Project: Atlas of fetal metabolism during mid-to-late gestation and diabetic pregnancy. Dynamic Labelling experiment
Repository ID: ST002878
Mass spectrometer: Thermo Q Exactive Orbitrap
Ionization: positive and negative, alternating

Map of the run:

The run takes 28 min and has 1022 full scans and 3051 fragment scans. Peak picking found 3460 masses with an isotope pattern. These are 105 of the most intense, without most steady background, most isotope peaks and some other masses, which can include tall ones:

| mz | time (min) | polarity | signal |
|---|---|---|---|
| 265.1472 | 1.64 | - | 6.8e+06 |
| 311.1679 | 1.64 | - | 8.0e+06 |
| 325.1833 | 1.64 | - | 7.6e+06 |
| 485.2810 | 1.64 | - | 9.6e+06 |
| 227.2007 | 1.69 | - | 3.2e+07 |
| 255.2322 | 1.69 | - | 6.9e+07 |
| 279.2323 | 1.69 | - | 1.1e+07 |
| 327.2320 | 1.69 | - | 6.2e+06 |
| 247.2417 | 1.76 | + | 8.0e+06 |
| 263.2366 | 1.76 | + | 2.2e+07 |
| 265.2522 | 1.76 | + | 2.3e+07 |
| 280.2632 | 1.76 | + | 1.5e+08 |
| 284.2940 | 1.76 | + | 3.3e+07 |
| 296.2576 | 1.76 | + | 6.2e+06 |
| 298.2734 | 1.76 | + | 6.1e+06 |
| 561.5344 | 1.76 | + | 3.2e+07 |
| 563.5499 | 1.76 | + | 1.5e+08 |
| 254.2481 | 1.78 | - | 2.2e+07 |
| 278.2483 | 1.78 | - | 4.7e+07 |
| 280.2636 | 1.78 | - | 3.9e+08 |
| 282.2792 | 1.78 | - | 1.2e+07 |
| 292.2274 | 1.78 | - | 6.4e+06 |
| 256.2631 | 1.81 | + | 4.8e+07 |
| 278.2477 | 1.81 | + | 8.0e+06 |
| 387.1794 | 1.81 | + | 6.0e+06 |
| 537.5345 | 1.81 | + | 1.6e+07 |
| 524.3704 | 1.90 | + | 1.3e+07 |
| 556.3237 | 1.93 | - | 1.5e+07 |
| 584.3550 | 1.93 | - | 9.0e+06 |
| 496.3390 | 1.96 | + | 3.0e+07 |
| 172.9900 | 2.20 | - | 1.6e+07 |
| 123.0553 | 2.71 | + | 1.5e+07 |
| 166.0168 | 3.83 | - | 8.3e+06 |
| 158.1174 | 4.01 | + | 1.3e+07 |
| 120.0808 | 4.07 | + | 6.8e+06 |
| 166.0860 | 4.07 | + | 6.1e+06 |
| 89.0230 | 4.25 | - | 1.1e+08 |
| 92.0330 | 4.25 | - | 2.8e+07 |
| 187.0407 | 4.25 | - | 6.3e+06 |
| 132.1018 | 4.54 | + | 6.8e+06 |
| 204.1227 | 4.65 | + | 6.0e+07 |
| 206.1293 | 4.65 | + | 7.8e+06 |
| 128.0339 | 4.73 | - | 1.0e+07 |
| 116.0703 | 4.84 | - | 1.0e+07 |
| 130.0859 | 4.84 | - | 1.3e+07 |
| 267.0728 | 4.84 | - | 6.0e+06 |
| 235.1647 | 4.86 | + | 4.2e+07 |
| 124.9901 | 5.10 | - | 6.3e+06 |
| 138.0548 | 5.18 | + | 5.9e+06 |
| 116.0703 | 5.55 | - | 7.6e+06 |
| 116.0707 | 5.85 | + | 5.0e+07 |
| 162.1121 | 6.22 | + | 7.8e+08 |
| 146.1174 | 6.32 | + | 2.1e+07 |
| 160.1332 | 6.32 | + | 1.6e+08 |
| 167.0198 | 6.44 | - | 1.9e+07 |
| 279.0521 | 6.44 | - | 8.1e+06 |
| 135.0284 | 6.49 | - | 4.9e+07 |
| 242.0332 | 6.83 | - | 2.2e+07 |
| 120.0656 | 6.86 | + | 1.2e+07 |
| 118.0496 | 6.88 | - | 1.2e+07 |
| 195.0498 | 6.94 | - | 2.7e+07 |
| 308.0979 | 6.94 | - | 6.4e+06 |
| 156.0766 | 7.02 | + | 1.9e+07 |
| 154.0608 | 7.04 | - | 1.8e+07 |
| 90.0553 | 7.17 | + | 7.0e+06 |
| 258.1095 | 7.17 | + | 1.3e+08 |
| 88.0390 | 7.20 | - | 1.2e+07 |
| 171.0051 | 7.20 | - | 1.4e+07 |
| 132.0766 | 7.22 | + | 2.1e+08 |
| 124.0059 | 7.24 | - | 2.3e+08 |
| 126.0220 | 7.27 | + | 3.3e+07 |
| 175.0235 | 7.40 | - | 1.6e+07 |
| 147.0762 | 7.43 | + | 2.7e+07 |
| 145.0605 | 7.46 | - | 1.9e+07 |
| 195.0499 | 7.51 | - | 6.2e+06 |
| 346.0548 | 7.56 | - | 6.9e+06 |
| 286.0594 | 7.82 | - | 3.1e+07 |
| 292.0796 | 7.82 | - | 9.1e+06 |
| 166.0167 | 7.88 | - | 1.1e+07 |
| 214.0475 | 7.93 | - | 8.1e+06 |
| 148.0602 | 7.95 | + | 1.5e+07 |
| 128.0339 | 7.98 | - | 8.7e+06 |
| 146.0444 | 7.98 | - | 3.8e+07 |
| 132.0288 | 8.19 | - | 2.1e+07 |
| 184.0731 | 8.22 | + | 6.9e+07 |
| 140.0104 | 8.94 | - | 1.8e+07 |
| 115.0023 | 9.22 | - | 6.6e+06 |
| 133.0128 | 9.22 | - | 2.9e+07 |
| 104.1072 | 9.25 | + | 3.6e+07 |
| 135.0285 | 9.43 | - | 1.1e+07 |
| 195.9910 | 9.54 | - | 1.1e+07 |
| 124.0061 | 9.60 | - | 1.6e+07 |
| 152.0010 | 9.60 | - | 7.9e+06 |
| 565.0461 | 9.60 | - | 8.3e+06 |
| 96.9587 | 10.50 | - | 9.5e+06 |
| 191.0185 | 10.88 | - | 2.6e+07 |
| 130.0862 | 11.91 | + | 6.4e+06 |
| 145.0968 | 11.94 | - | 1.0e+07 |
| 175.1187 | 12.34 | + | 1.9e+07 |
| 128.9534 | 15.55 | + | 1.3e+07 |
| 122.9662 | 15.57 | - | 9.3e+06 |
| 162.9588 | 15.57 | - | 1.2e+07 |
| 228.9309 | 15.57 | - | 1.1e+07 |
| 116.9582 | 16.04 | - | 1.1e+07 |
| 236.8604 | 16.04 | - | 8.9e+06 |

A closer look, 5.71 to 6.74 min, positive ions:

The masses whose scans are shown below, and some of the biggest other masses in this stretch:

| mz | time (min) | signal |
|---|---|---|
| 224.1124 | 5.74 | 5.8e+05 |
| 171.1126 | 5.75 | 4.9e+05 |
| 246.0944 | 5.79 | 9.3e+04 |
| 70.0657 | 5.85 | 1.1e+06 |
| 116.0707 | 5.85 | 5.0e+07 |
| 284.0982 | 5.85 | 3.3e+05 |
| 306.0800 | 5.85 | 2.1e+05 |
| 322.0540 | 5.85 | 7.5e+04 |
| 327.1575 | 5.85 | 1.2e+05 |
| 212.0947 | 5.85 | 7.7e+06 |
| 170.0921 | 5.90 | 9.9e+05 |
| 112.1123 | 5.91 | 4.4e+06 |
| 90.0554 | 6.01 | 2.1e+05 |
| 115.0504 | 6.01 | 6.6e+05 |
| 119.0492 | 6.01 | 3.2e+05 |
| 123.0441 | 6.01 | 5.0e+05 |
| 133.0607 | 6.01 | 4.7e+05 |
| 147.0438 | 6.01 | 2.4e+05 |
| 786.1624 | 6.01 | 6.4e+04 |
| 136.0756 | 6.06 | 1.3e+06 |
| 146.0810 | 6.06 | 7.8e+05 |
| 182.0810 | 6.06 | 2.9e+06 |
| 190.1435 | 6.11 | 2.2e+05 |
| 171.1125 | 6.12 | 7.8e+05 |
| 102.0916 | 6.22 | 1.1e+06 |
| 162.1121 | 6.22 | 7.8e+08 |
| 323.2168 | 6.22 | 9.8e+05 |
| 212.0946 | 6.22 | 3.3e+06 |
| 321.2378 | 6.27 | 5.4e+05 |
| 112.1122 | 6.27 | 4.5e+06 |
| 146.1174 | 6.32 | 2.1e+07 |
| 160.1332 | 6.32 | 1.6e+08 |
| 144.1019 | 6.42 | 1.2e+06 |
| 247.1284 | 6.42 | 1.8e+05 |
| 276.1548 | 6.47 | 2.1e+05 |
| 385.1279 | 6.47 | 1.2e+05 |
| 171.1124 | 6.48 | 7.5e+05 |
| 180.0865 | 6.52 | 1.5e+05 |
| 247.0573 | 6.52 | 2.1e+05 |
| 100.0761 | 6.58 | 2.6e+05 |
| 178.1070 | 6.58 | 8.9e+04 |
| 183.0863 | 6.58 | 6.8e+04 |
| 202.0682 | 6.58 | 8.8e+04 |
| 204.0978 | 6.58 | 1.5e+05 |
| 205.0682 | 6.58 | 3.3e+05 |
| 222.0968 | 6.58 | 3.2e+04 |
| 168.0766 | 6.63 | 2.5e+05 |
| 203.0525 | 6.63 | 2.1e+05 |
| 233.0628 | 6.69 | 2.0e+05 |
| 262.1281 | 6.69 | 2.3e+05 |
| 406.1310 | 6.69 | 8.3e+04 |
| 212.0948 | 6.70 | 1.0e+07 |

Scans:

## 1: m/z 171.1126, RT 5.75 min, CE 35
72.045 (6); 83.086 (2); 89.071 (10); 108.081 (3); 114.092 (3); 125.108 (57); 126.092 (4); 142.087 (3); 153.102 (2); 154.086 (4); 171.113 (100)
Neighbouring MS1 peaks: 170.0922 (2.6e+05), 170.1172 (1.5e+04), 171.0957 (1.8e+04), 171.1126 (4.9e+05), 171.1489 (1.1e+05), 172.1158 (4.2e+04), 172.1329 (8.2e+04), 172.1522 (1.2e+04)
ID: The ion is C8H15N2O2+.
Peak assignments: 171.113 = C8H15N2O2+ (precursor) | 154.086 = C8H12NO2+ (loss of NH3) | 142.087 = C7H12NO2+ (loss of CH3N) | 126.092 = C7H12NO+ (loss of CH3NO) | 125.108 = C7H13N2+ (loss of CH2O2) | 114.092 = C6H12NO+ (loss of C2H3NO) | 108.081 = C7H10N+ (loss of CH5NO2) | 89.071 = C3H9N2O+ (loss of C5H6O) | 72.045 = C3H6NO+ (loss of C5H9NO)

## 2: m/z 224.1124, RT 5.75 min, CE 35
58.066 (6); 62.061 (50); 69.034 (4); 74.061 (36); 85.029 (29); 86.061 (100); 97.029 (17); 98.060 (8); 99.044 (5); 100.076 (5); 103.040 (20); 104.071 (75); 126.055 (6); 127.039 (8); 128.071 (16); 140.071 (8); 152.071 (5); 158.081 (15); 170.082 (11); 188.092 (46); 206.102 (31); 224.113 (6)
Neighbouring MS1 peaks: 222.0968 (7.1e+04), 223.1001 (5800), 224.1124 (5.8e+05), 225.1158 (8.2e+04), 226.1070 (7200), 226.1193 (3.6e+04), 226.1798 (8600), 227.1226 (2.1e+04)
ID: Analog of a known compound (CC(NC(C=O)C(O)C(O)C(O)CO)C(O)O); mass difference -30.0106, -CH2O. That gives C8H17NO6 ([M+H]+). The link is tentative.
Peak assignments: 224.113 = C8H18NO6+ (precursor) | 206.102 = C8H16NO5+ (loss of H2O) | 188.092 = C8H14NO4+ (loss of 2 H2O) | 170.082 = C8H12NO3+ (loss of 3 H2O) | 158.081 = C7H12NO3+ | 152.071 = C8H10NO2+ | 140.071 = C7H10NO2+ | 128.071 = C6H10NO2+ | 127.039 = C6H7O3+ | 126.055 = C6H8NO2+ | 104.071 = C4H10NO2+ | 103.040 = C4H7O3+ | 100.076 = C5H10NO+ | 99.044 = C5H7O2+ | 98.060 = C5H8NO+ | 97.029 = C5H5O2+ | 86.061 = C4H8NO+ | 85.029 = C4H5O2+ | 74.061 = C3H8NO+ | 69.034 = C4H5O+ | 62.061 = C2H8NO+

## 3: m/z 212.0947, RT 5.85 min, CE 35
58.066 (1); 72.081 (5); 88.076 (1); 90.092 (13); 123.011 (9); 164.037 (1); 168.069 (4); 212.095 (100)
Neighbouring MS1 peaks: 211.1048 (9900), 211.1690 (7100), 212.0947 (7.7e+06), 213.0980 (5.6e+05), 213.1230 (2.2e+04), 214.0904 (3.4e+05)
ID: The ion is C7H18NO4S+.
Peak assignments: 212.095 = C7H18NO4S+ (precursor) | 168.069 = C5H14NO3S+ (loss of C2H4O) | 164.037 = C5H10NO3S+ | 123.011 = C3H7O3S+ (loss of C4H11NO) | 90.092 = C4H12NO+ | 88.076 = C4H10NO+ | 72.081 = C4H10N+ | 58.066 = C3H8N+

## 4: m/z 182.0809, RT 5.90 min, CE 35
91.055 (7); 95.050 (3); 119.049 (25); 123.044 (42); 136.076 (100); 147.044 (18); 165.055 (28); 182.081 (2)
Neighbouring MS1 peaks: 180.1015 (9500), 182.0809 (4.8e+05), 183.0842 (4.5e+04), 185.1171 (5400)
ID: C9H11NO3, seen as [M+H]+; assigned to Tyrosine, NC(Cc1ccc(O)cc1)C(=O)O.
Structure candidates for C9H11NO3 [M+H]+, most likely first: Tyrosine, NC(Cc1ccc(O)cc1)C(=O)O (0.92) | something else (0.08)
Peak assignments: 182.081 = C9H12NO3+ (precursor) | 165.055 = C9H9O3+ (loss of NH3) | 147.044 = C9H7O2+ (loss of H2O + NH3) | 136.076 = C8H10NO+ tyrosine immonium | 123.044 = C7H7O2+ (loss of C2H5NO) | 119.049 = C8H7O+ (loss of CH5NO2) | 91.055 = C7H7+ benzyl/tropylium

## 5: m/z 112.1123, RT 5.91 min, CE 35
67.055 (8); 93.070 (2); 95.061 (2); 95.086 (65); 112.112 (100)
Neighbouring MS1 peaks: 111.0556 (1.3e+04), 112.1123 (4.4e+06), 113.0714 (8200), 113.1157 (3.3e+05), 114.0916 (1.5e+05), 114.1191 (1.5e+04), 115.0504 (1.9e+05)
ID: The ion is C7H14N+.
Peak assignments: 112.112 = C7H14N+ (precursor) | 95.086 = C7H11+ (loss of NH3) | 67.055 = C5H7+ (loss of C2H7N)

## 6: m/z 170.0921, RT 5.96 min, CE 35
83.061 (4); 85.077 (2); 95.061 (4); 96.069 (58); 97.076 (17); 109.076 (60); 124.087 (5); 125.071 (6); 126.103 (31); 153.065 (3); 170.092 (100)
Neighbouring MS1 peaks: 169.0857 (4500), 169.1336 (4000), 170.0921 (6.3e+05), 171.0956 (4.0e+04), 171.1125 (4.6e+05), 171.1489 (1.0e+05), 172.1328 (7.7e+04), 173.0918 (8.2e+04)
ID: Ion C7H12N3O2+, likely [M+H]+ of C7H11N3O2; structure open. Likely class: Carboxylic acids and derivatives.
Structure candidates for C7H11N3O2 [M+H]+, most likely first: 3-methylhistidine, Cn1cncc1CC(N)C(=O)O (0.29) | 1-Methyl-L-histidine, Cn1cnc(CC(N)C(=O)O)c1 (0.19) | something else (0.52)
Peak assignments: 170.092 = C7H12N3O2+ (precursor) | 153.065 = C7H9N2O2+ (loss of NH3) | 126.103 = C6H12N3+ (loss of CO2) | 125.071 = C6H9N2O+ (loss of CH3NO) | 124.087 = C6H10N3+ (loss of CH2O2) | 109.076 = C6H9N2+ (loss of CH3NO2) | 97.076 = C5H9N2+ (loss of C2H3NO2) | 95.061 = C5H7N2+ (loss of C2H5NO2) | 83.061 = C4H7N2+ (loss of C3H5NO2)

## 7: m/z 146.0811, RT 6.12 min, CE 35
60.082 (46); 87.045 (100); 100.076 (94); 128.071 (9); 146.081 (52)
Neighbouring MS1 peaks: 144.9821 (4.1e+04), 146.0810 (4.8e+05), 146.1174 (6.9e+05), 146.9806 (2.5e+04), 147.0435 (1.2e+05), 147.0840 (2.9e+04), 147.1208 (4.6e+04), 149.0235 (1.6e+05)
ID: Ion C6H12NO3+, likely [M+H]+ of C6H11NO3; structure open. The spectrum may be mixed.
Peak assignments: 146.081 = C6H12NO3+ (precursor) | 128.071 = C6H10NO2+ (loss of H2O) | 100.076 = C5H10NO+ (loss of CH2O2) | 87.045 = C4H7O2+ (loss of C2H5NO) | 60.082 = C3H10N+ (loss of C3H2O3)

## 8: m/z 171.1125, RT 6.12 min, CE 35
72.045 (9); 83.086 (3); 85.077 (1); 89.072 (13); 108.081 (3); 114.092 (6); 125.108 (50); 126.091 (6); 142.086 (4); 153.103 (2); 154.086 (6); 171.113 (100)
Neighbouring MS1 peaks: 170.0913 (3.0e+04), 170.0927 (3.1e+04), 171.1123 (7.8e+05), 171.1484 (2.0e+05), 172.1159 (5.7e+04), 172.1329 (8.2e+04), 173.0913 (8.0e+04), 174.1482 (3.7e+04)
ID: The ion is C8H15N2O2+.
Peak assignments: 171.113 = C8H15N2O2+ (precursor) | 154.086 = C8H12NO2+ (loss of NH3) | 142.086 = C7H12NO2+ (loss of CH3N) | 126.091 = C7H12NO+ (loss of CH3NO) | 125.108 = C7H13N2+ (loss of CH2O2) | 114.092 = C6H12NO+ (loss of C2H3NO) | 108.081 = C7H10N+ (loss of CH5NO2) | 89.072 = C3H9N2O+ (loss of C5H6O) | 83.086 = C6H11+ (loss of C2H4N2O2) | 72.045 = C3H6NO+ (loss of C5H9NO)

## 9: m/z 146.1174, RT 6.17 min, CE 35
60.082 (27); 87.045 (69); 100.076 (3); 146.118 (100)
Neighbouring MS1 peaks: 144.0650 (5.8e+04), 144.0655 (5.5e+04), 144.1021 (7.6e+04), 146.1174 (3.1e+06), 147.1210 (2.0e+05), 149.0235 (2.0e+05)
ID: The ion is C7H16NO2+.
Peak assignments: 146.118 = C7H16NO2+ (precursor) | 100.076 = C5H10NO+ (loss of C2H6O) | 87.045 = C4H7O2+ (loss of C3H9N) | 60.082 = C3H10N+ (loss of C4H6O2)

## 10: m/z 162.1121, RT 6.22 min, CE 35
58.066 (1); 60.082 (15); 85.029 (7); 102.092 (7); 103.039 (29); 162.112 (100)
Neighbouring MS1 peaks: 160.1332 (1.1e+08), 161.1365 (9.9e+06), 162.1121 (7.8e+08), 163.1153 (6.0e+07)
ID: The ion is C7H16NO3+.
Peak assignments: 162.112 = C7H16NO3+ (precursor) | 103.039 = C4H7O3+ (loss of C3H9N) | 102.092 = C5H12NO+ (loss of C2H4O2) | 85.029 = C4H5O2+ | 60.082 = C3H10N+

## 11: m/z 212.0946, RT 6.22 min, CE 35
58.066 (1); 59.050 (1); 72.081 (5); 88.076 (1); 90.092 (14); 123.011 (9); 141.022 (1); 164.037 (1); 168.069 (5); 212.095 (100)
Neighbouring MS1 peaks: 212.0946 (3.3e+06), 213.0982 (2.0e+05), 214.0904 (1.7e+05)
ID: The ion is C7H18NO4S+.
Peak assignments: 212.095 = C7H18NO4S+ (precursor) | 168.069 = C5H14NO3S+ (loss of C2H4O) | 164.037 = C5H10NO3S+ | 141.022 = C3H9O4S+ (loss of C4H9N) | 123.011 = C3H7O3S+ (loss of C4H11NO) | 90.092 = C4H12NO+ | 72.081 = C4H10N+ | 58.066 = C3H8N+

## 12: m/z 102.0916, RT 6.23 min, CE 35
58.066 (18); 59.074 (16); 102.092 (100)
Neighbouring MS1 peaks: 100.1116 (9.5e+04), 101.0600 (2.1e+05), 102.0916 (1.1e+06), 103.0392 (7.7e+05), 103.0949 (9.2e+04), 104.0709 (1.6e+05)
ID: Appears at about the same time as scan 10, whose fragments include this mass, so it may be a piece broken off in the ion source. Going by this scan only: The ion is C5H12NO+. May be an in-source fragment.
Peak assignments: 102.092 = C5H12NO+ (precursor) | 58.066 = C3H8N+ (loss of C2H4O)

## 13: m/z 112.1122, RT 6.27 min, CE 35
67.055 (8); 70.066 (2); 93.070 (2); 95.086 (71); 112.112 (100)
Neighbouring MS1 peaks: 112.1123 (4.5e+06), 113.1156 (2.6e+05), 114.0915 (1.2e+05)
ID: The ion is C7H14N+.
Peak assignments: 112.112 = C7H14N+ (precursor) | 95.086 = C7H11+ (loss of NH3) | 67.055 = C5H7+ (loss of C2H7N)

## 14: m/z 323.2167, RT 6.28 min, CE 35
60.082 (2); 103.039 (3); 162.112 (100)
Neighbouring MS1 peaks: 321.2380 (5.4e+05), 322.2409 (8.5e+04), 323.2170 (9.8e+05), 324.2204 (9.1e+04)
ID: The ion is C14H31N2O6+.
Peak assignments: 162.112 = C7H16NO3+

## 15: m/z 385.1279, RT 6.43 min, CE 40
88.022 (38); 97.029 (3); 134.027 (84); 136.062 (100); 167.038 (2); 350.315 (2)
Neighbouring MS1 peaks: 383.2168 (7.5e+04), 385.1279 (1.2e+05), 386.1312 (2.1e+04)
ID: S-adenosylhomocysteine, Nc1ncnc2c1ncn2C1OC(CSCCC(N)C(=O)O)C(O)C1O or a close isomer (C14H20N6O5S, [M+H]+).
Structure candidates for C14H20N6O5S [M+H]+, most likely first: S-adenosylhomocysteine, Nc1ncnc2c1ncn2C1OC(CSCCC(N)C(=O)O)C(O)C1O (0.46) | something else (0.54)
Peak assignments: 136.062 = C5H6N5+ | 134.027 = C4H8NO2S+ | 88.022 = C3H6NS+

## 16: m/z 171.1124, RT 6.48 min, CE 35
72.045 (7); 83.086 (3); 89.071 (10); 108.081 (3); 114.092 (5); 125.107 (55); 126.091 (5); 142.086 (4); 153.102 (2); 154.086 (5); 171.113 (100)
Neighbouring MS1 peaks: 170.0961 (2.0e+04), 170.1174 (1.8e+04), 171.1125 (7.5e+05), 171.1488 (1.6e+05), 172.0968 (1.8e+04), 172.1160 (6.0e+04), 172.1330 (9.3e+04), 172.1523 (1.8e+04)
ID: The ion is C8H15N2O2+.
Peak assignments: 171.113 = C8H15N2O2+ (precursor) | 154.086 = C8H12NO2+ (loss of NH3) | 153.102 = C8H13N2O+ (loss of H2O) | 142.086 = C7H12NO2+ (loss of CH3N) | 126.091 = C7H12NO+ (loss of CH3NO) | 125.107 = C7H13N2+ (loss of CH2O2) | 114.092 = C6H12NO+ (loss of C2H3NO) | 108.081 = C7H10N+ (loss of CH5NO2) | 89.071 = C3H9N2O+ (loss of C5H6O) | 83.086 = C6H11+ (loss of C2H4N2O2) | 72.045 = C3H6NO+ (loss of C5H9NO)

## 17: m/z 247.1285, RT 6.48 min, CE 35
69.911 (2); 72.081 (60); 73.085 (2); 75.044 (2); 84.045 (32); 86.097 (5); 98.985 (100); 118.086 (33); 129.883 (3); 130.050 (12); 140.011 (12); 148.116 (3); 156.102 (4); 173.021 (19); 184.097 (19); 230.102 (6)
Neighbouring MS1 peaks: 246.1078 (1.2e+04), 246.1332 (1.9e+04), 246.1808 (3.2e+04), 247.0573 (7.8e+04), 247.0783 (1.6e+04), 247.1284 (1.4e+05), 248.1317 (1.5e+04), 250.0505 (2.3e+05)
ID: Ion C10H19N2O5+, likely [M+H]+ of C10H18N2O5; structure open.
Structure candidates for C10H18N2O5 [M+H]+, most likely first: gamma-glutamylvaline, CC(C)C(NC(=O)CCC(N)C(=O)O)C(=O)O (0.32) | 2-amino-5-[[(1S)-1-carboxybutyl]amino]-5-oxopentanoic acid, CCCC(NC(=O)CCC(N)C(=O)O)C(=O)O (0.09) | something else (0.59)
Peak assignments: 230.102 = C10H16NO5+ (loss of NH3) | 184.097 = C9H14NO3+ (loss of CH5NO2) | 130.050 = C5H8NO3+ | 118.086 = C5H12NO2+ | 86.097 = C5H12N+ | 84.045 = C4H6NO+ | 72.081 = C4H10N+

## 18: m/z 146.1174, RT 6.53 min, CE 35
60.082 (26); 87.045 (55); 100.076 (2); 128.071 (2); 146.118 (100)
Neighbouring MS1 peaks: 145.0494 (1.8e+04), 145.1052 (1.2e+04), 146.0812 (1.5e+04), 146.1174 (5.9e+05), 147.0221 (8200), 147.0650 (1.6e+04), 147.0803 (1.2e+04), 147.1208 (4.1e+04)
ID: The ion is C7H16NO2+.
Structure candidates for C7H16NO2 [M]+, most likely first: Acetylcholine, CC(=O)OCC[N+](C)(C)C (0.36) | Deoxycarnitine, C[N+](C)(C)CCCC(=O)O (0.13) | something else (0.51)
Peak assignments: 146.118 = C7H16NO2+ (precursor) | 87.045 = C4H7O2+ (loss of C3H9N) | 60.082 = C3H10N+ (loss of C4H6O2)

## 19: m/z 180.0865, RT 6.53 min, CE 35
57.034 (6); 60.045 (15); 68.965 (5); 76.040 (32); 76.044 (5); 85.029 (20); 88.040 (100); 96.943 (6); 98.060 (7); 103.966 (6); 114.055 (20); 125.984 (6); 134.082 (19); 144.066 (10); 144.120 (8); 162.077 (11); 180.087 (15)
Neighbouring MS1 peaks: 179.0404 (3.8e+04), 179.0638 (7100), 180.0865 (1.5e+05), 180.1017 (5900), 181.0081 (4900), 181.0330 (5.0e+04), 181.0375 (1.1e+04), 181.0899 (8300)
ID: Ion C6H14NO5+, likely [M+H]+ of C6H13NO5; structure open.
Structure candidates for C6H13NO5 [M+H]+, most likely first: 2-(2,3,4-trihydroxybutylamino)acetic acid, O=C(O)CNCC(O)C(O)CO (0.41) | Tricine, O=C(O)CNC(CO)(CO)CO (0.22) | 2-amino-3-(2,3-dihydroxypropoxy)propanoic acid, NC(COCC(O)CO)C(=O)O (0.05) | something else (0.32)
Peak assignments: 180.087 = C6H14NO5+ (precursor) | 162.077 = C6H12NO4+ (loss of H2O) | 144.066 = C6H10NO3+ (loss of 2 H2O) | 134.082 = C5H12NO3+ (loss of CH2O2) | 114.055 = C5H8NO2+ | 98.060 = C5H8NO+ | 88.040 = C3H6NO2+ (loss of C3H8O3) | 85.029 = C4H5O2+ | 76.040 = C2H6NO2+ | 60.045 = C2H6NO+ | 57.034 = C3H5O+

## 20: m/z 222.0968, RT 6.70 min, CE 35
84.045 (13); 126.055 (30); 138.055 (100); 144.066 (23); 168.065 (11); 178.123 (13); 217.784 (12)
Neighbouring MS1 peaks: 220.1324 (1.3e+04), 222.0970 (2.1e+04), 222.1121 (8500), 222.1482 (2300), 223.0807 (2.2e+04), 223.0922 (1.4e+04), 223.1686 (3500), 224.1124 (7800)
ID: Putatively N-acetylglucosamine (C8H15NO6, [M+H]+): CC(O)=NC1C(O)OC(CO)C(O)C1O The isomer N-Acetyl-D-Mannosamine (CC(=O)NC(C=O)C(O)C(O)C(O)CO) fits about as well.
Peak assignments: 168.065 = C8H10NO3+ (loss of 3 H2O) | 144.066 = C6H10NO3+ (loss of C2H6O3) | 138.055 = C7H8NO2+ | 126.055 = C6H8NO2+ | 84.045 = C4H6NO+

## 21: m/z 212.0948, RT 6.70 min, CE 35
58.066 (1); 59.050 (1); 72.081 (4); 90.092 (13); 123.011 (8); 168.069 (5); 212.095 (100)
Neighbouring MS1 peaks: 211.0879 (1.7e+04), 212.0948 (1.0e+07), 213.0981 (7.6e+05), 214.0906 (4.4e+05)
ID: The ion is C7H18NO4S+.
Peak assignments: 212.095 = C7H18NO4S+ (precursor) | 168.069 = C5H14NO3S+ (loss of C2H4O) | 123.011 = C3H7O3S+ (loss of C4H11NO) | 90.092 = C4H12NO+ | 72.081 = C4H10N+ | 59.050 = C3H7O+ | 58.066 = C3H8N+

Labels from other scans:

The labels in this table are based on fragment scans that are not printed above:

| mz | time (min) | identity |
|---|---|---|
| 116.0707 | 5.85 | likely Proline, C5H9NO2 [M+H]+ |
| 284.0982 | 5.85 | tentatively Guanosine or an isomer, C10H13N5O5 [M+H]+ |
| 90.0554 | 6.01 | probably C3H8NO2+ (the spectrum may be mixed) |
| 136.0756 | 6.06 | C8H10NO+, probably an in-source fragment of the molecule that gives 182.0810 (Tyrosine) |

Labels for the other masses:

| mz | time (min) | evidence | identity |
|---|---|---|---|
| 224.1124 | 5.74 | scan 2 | probably C8H17NO6 [M+H]+ |
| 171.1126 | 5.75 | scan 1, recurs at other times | C8H15N2O2+ (perhaps background, or a peak's tail) |
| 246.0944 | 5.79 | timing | probably [M+Na]+ of the molecule that gives 224.1124 (C8H17NO6) |
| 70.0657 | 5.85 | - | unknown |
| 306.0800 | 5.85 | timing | probably [M+Na]+ of the molecule that gives 284.0982 (tentatively Guanosine or an isomer) |
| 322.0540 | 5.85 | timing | probably [M+K]+ of the molecule that gives 284.0982 (tentatively Guanosine or an isomer) |
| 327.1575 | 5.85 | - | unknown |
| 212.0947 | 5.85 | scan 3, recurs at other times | C7H18NO4S+ (perhaps background, or a peak's tail) |
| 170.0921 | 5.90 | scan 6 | probably C7H11N3O2 [M+H]+ |
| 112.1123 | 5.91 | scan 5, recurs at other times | C7H14N+ (perhaps background, or a peak's tail) |
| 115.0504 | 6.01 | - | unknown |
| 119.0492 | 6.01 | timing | probably an in-source fragment of the molecule that gives 182.0810 (Tyrosine) |
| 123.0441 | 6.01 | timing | probably an in-source fragment of the molecule that gives 182.0810 (Tyrosine) |
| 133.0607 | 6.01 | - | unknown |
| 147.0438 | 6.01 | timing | probably an in-source fragment of the molecule that gives 182.0810 (Tyrosine) |
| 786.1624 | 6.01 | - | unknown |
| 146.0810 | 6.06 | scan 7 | probably C6H11NO3 [M+H]+ (the spectrum may be mixed) |
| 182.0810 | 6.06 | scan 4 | Tyrosine, C9H11NO3 [M+H]+ |
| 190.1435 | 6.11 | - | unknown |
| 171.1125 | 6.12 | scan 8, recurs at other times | C8H15N2O2+ (perhaps background, or a peak's tail) |
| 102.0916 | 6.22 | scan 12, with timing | C5H12NO+, probably an in-source fragment of the molecule that gives 162.1121 (C7H16NO3+) |
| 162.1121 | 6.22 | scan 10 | C7H16NO3+ |
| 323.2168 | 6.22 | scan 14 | C14H31N2O6+ |
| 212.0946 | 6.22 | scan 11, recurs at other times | C7H18NO4S+ (perhaps background, or a peak's tail) |
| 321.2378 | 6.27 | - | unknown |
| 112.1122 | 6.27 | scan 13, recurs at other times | C7H14N+ (perhaps background, or a peak's tail) |
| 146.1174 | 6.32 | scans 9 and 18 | C7H16NO2+ |
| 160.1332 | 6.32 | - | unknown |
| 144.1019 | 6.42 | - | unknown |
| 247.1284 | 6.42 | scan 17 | probably C10H18N2O5 [M+H]+ |
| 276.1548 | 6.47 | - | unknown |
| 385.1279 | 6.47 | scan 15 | S-adenosylhomocysteine or an isomer, C14H20N6O5S [M+H]+ |
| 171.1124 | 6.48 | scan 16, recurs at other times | C8H15N2O2+ (perhaps background, or a peak's tail) |
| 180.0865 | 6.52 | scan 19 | probably C6H13NO5 [M+H]+ |
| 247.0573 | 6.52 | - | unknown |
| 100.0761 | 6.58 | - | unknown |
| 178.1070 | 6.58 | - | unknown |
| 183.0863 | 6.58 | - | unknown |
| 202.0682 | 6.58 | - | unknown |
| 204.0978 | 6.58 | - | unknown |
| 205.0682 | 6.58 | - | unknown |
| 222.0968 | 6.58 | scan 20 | putatively N-acetylglucosamine or an isomer, C8H15NO6 [M+H]+ |
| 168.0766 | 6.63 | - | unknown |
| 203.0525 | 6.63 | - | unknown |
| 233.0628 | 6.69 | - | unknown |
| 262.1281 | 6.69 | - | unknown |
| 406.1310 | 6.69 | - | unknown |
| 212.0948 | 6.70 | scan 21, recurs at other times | C7H18NO4S+ (perhaps background, or a peak's tail) |

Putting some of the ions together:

- At 5.74 min, 2 masses probably come from one molecule, C8H17NO6: 224.1124 [M+H]+ and 246.0944 [M+Na]+.
- At 5.85 min, 3 masses probably come from one molecule, tentatively Guanosine or an isomer (C10H13N5O5): 284.0982 [M+H]+, 306.0800 [M+Na]+ and 322.0540 [M+K]+.
- At 6.06 min, 5 masses probably come from one molecule, Tyrosine (C9H11NO3): 182.0810 [M+H]+, 119.0492 fragment, 123.0441 fragment, 136.0756 fragment and 147.0438 fragment.